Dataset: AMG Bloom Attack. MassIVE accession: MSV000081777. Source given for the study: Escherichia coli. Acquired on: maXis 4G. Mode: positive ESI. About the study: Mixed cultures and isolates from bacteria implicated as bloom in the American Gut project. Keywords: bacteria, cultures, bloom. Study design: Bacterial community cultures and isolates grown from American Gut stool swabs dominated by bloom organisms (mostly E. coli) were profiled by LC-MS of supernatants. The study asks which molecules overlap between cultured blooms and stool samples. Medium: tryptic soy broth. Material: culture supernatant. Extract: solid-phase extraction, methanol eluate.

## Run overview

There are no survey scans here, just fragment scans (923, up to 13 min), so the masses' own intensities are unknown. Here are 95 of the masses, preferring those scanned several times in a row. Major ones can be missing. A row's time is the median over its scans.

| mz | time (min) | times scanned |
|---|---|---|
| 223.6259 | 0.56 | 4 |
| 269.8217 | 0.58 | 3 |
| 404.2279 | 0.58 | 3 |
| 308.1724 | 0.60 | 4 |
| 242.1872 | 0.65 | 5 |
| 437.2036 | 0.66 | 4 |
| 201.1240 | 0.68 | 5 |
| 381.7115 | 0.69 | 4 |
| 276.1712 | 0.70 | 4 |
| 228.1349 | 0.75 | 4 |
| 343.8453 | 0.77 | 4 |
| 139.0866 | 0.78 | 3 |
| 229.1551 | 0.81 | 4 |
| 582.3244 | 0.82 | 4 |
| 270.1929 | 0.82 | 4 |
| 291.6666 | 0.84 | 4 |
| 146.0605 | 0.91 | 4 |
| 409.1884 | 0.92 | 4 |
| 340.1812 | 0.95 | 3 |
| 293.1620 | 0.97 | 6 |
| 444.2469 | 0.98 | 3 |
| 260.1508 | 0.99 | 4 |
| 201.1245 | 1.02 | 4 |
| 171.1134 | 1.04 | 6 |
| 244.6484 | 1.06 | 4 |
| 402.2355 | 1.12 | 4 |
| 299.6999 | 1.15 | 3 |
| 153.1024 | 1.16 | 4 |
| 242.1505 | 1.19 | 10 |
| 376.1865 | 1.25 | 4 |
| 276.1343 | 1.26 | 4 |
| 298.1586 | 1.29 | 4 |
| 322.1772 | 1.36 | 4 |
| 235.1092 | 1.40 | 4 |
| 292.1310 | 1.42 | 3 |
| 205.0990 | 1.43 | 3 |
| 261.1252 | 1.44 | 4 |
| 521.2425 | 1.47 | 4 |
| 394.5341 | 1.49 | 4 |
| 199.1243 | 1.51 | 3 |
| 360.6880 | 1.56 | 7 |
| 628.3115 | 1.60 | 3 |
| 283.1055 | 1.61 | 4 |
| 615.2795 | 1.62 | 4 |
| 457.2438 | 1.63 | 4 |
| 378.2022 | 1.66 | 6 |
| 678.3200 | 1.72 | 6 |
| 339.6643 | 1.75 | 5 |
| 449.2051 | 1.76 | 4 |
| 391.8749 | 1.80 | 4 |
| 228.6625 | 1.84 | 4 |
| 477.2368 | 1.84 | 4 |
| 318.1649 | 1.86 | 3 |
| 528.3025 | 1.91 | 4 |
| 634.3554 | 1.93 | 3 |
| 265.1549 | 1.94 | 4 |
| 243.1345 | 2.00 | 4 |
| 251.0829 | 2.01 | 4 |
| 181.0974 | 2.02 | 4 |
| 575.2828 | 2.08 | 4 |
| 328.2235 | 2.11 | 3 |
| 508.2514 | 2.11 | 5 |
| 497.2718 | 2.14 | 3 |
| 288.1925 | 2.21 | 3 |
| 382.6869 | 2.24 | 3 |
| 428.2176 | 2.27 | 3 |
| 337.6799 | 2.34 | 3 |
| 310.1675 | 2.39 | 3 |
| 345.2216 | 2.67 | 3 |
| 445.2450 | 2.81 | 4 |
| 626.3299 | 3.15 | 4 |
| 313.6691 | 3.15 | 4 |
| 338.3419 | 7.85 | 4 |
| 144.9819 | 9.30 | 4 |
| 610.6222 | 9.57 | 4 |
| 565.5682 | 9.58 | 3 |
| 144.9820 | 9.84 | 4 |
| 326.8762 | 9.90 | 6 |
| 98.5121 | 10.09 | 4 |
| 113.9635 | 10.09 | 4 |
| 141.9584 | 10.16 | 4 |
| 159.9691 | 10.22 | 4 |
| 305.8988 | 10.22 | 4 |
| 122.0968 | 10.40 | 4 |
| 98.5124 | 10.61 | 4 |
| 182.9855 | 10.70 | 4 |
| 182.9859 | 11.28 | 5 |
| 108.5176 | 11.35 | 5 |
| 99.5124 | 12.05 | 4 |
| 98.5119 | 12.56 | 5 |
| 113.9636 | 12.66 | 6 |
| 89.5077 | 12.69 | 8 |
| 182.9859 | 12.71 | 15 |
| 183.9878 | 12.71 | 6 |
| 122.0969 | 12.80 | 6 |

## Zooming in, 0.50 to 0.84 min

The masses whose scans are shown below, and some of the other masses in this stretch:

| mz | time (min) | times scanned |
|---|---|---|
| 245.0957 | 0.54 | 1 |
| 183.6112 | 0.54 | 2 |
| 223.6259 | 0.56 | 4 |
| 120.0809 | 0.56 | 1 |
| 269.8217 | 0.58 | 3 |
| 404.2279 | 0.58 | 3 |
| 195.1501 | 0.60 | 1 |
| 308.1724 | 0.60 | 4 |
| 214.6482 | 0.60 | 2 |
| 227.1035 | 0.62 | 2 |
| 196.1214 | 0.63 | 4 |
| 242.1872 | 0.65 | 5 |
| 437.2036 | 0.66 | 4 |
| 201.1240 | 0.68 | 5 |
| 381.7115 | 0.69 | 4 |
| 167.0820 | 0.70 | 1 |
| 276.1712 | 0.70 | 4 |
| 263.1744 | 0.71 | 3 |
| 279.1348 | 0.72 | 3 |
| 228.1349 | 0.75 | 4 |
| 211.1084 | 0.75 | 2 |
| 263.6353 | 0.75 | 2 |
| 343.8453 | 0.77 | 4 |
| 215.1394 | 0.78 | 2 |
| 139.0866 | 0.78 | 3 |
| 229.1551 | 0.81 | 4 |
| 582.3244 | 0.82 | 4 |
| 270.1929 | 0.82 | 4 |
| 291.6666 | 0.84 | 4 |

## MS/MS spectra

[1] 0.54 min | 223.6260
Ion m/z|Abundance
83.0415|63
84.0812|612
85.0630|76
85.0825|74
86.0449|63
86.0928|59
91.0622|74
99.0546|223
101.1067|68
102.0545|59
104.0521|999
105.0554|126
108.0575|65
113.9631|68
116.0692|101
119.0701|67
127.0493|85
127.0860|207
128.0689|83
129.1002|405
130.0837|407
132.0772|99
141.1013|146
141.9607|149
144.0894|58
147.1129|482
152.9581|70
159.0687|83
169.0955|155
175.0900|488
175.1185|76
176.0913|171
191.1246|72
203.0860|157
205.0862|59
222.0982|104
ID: No annotation.

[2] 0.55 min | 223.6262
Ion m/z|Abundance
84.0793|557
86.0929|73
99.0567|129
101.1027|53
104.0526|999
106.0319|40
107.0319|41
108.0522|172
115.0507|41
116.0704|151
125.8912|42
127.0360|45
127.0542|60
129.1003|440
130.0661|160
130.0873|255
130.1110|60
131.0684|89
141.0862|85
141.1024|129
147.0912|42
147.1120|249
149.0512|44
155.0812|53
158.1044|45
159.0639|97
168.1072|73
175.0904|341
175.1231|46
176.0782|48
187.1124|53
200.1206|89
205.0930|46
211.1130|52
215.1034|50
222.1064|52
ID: Unknown.

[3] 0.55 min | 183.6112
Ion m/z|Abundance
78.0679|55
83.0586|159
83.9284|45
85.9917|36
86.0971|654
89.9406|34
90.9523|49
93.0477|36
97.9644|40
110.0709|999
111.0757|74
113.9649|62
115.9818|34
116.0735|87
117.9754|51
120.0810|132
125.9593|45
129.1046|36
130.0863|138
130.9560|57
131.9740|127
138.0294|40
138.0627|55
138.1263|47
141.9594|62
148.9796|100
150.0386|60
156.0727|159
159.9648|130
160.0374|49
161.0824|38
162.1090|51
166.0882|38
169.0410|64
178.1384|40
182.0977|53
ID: No confident match or formula.

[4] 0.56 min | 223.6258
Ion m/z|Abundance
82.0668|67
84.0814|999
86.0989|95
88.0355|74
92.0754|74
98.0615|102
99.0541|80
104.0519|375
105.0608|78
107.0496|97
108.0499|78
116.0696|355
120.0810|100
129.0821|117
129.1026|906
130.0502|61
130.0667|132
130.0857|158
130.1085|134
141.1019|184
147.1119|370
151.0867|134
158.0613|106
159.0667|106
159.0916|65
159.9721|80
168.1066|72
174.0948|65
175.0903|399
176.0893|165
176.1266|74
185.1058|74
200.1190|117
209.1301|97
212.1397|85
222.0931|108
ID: No confident match or formula.

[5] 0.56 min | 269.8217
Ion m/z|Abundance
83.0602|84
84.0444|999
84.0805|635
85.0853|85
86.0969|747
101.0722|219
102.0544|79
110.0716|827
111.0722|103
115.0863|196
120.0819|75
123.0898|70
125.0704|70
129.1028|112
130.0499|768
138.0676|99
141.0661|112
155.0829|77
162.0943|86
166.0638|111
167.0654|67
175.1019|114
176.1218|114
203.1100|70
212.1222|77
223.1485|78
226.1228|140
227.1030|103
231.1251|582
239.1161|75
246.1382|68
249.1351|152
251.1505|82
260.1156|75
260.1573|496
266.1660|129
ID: No annotation.

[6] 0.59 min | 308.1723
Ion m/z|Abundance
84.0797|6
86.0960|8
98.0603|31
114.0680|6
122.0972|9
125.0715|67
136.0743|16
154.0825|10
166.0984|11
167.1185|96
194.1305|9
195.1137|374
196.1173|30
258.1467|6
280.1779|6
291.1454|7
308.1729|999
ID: Likely formula C14H21N5O3 ([M+H]+, ion C14H22N5O3+). Confidence 0.82.
Peak formulas, by exact mass: 98.0603: C5H8NO+; 125.0715: C6H9N2O+ (C8H13N3O2 lost); 136.0743: C8H10NO+ (C6H12N4O2 lost); 167.1185: C9H15N2O+ (C5H7N3O2 lost); 195.1137: C10H15N2O2+ (C4H7N3O lost); 308.1729: C14H22N5O3+ precursor

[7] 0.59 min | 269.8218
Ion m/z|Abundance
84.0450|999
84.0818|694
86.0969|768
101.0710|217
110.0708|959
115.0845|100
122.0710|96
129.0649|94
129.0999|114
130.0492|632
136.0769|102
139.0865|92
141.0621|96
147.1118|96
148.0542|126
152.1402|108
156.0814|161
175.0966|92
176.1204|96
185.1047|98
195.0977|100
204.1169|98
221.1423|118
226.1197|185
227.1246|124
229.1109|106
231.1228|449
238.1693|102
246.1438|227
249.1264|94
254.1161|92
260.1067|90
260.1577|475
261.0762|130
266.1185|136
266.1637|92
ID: Not annotated.

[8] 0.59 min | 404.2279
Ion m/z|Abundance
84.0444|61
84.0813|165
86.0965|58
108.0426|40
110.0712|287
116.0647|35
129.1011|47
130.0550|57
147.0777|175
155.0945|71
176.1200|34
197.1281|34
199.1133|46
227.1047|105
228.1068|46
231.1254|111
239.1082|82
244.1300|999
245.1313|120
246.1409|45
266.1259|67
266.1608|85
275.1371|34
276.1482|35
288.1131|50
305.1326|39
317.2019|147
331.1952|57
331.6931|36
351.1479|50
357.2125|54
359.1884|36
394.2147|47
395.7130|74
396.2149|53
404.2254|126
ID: Fragments with one fitting formula: 86.0965 C5H12N+, 84.0813 C5H10N+, 84.0444 C4H6NO+. Commonly read as 84.0813 (lysine or pipecolate immonium), though other structures fit.

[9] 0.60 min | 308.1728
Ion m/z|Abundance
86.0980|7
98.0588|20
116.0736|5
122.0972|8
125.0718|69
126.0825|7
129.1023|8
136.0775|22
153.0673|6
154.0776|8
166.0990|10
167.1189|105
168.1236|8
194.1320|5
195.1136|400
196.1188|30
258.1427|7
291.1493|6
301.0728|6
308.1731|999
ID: Likely formula C14H21N5O3 ([M+H]+, ion C14H22N5O3+). Confidence 0.82.
Peak formulas, by exact mass: 98.0588: C5H8NO+; 125.0718: C6H9N2O+ (C8H13N3O2 lost); 167.1189: C9H15N2O+ (C5H7N3O2 lost); 195.1136: C10H15N2O2+ (C4H7N3O lost); 308.1731: C14H22N5O3+ precursor

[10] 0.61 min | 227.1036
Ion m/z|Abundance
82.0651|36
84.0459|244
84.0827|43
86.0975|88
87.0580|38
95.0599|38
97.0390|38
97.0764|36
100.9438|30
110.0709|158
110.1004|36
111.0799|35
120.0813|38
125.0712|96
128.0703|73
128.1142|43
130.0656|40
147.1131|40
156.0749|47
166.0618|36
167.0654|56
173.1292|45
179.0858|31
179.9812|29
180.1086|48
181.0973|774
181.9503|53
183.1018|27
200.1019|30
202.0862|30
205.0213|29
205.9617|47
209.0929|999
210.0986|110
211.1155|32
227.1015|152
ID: Tentatively Cyclo(Pro-Glu), O=C(O)CCC1NC(=O)C2CCCN2C1=O or a related isomer (C10H14N2O4, [M+H]+). Confidence 0.63.
Peak formulas, by exact mass: 86.0975: C5H12N+ (C5H3NO4 lost); 125.0712: C6H9N2O+ (C4H6O3 lost); 128.0703: C6H10NO2+ (C4H5NO2 lost); 130.0656: C9H8N+; 181.0973: C9H13N2O2+ (CH2O2 lost); 209.0929: C10H13N2O3+ (H2O lost); 227.1015: C10H15N2O4+ precursor

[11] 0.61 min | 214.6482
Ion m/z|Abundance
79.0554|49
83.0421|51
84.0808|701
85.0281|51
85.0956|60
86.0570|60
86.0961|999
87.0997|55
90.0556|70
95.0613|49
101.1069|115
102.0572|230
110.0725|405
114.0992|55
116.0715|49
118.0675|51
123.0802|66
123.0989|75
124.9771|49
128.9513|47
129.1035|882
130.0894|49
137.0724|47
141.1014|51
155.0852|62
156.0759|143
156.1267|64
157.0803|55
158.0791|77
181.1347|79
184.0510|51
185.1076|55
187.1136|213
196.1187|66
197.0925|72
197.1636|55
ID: Unknown.

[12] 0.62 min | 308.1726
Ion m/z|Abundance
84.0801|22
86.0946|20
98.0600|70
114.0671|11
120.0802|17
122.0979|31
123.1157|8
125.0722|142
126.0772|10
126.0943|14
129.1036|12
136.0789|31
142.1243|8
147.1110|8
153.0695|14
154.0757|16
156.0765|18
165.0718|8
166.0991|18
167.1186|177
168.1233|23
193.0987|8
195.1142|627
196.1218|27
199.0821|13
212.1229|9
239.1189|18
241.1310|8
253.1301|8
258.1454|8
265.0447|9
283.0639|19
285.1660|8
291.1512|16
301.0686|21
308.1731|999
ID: Likely formula C14H21N5O3 ([M+H]+, ion C14H22N5O3+). Confidence 0.80.
Peak formulas, by exact mass: 98.0600: C5H8NO+; 125.0722: C6H9N2O+ (C8H13N3O2 lost); 167.1186: C9H15N2O+ (C5H7N3O2 lost); 195.1142: C10H15N2O2+ (C4H7N3O lost); 308.1731: C14H22N5O3+ precursor

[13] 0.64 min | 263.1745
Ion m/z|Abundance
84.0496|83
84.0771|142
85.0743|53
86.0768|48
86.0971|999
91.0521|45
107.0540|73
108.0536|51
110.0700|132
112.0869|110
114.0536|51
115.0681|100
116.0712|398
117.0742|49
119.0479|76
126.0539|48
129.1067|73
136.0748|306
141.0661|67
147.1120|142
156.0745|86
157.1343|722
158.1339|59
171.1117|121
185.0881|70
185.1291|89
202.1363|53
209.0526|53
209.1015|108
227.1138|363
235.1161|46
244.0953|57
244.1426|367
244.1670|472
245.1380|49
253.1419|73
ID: Ion formula probably C15H23N2O2+. Confidence 0.51.
Peak formulas, by exact mass: 85.0743: C4H9N2+ (C11H14O2 lost); 86.0971: C5H12N+ (C10H11NO2 lost); 114.0536: C5H8NO2+ (C10H15N lost); 116.0712: C5H10NO2+ (C10H13N lost); 119.0479: C8H7O+ (C7H16N2O lost); 126.0539: C6H8NO2+ (C9H15N lost); 136.0748: C8H10NO+ (C7H13NO lost); 141.0661: C6H9N2O2+ (C9H14 lost); 147.1120: C6H15N2O2+ (C9H8 lost); 157.1343: C8H17N2O+ (C7H6O lost); 171.1117: C8H15N2O2+ (C7H8 lost); 185.1291: C9H17N2O2+ (C6H6 lost)

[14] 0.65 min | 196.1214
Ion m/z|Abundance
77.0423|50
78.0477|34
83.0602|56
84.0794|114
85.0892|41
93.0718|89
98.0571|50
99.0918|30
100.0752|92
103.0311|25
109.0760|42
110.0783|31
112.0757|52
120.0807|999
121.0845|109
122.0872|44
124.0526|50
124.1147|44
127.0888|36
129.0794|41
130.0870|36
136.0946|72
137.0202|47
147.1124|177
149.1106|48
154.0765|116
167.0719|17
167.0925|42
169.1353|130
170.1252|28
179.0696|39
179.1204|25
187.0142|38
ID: Fragments with one fitting formula: 120.0807 C8H10N+. Commonly read as 120.0807 (phenylalanine immonium), though other structures fit.

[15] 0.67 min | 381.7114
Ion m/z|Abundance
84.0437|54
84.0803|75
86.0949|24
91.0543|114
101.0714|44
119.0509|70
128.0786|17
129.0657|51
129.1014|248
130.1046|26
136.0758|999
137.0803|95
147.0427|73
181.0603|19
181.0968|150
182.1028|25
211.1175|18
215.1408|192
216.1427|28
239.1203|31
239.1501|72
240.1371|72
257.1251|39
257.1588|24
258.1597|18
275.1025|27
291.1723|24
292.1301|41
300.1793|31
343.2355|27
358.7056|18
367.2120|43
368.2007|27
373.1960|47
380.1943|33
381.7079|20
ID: Fragments with one fitting formula: 91.0543 C7H7+, 84.0803 C5H10N+.

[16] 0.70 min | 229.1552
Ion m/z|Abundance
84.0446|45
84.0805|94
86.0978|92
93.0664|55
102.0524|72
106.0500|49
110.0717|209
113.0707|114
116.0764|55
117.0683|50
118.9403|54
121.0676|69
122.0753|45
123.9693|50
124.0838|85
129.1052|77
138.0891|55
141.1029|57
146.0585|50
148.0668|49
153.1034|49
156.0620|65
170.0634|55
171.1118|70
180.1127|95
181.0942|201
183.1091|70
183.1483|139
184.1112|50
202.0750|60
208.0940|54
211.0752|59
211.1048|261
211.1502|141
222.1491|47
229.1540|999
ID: Ion formula probably C11H21N2O3+. A better scan would help confirm this.

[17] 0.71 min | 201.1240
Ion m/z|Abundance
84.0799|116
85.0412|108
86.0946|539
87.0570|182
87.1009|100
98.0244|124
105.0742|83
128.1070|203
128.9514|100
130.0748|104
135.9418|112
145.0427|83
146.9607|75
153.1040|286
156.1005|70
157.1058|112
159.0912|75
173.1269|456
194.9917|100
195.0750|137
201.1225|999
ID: Likely formula C9H16N2O3 ([M+H]+, ion C9H17N2O3+). Confidence 0.89. Class: Carboxylic acids and derivatives. A better scan would help confirm this.
Peak formulas, by exact mass: 84.0799: C5H10N+ (C4H7NO3 lost); 86.0946: C5H12N+ (C4H5NO3 lost); 98.0244: C4H4NO2+ (C5H13NO lost); 128.1070: C7H14NO+ (C2H3NO2 lost); 156.1005: C8H14NO2+ (CH3NO lost); 173.1269: C8H17N2O2+ (CO lost); 201.1225: C9H17N2O3+ precursor

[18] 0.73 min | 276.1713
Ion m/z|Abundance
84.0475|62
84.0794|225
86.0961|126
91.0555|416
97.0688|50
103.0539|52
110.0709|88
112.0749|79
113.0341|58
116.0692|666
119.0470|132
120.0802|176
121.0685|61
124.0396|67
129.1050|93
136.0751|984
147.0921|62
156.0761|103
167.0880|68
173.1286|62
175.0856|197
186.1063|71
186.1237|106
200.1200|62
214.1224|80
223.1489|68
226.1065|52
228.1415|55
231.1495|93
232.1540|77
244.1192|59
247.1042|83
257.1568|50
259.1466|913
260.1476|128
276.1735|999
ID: Fragments with one fitting formula: 116.0692 C5H10NO2+, 86.0961 C5H12N+, 84.0794 C5H10N+. Commonly read as 84.0794 (lysine or pipecolate immonium), though other structures fit.

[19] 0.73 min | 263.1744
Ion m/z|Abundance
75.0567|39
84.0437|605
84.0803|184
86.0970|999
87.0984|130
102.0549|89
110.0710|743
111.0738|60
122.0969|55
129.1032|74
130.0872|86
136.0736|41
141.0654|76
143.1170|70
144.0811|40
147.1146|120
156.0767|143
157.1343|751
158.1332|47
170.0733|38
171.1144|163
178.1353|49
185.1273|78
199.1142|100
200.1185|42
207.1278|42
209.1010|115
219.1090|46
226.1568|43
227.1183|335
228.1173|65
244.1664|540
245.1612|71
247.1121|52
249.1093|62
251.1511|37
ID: Formula candidates: C15H23N2O2+ 0.58. If C15H23N2O2+: fragment formulas: 185.1273 C9H17N2O2+, 157.1343 C8H17N2O+, 143.1170 C7H15N2O+, 141.0654 C6H9N2O2+, 130.0872 C6H12NO2+, 129.1032 C6H13N2O+, 122.0969 C8H12N+, 102.0549 C4H8NO2+, 86.0970 C5H12N+, 84.0803 C5H10N+, 84.0437 C4H6NO+.

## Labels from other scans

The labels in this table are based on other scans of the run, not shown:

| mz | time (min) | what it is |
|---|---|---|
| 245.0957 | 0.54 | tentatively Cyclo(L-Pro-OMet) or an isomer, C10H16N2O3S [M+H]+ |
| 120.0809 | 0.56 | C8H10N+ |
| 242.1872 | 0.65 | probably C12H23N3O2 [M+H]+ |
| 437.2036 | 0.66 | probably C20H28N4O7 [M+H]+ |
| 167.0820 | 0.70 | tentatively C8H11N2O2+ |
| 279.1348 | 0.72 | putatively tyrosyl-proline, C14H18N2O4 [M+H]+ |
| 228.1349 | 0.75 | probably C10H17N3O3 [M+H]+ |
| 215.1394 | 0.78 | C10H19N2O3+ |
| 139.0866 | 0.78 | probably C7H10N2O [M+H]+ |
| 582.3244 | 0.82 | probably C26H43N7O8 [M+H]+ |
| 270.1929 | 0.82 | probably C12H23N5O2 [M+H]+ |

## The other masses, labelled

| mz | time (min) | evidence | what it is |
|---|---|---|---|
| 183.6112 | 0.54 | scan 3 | unassigned |
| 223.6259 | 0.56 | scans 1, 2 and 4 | unassigned |
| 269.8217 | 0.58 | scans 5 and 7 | unassigned |
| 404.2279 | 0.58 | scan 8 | unassigned |
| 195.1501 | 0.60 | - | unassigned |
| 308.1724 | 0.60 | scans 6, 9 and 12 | probably C14H21N5O3 [M+H]+ |
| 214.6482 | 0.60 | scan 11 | unassigned |
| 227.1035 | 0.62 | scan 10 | tentatively Cyclo(Pro-Glu) or an isomer, C10H14N2O4 [M+H]+ |
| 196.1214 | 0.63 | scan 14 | unassigned |
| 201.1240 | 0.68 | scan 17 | probably C9H16N2O3 [M+H]+ |
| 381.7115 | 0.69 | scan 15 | unassigned |
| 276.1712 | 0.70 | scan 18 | unassigned |
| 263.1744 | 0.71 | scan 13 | tentatively C15H23N2O2+ |
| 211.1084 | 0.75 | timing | probably [M+H-NH3]+ of the molecule that gives 228.1349 (C10H17N3O3) |
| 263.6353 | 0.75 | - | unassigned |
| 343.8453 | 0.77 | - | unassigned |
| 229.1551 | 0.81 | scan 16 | tentatively C11H21N2O3+ |
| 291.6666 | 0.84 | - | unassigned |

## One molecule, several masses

- At 0.75 min, 2 masses probably come from one molecule, C10H17N3O3: 228.1349 [M+H]+ and 211.1084 [M+H-NH3]+.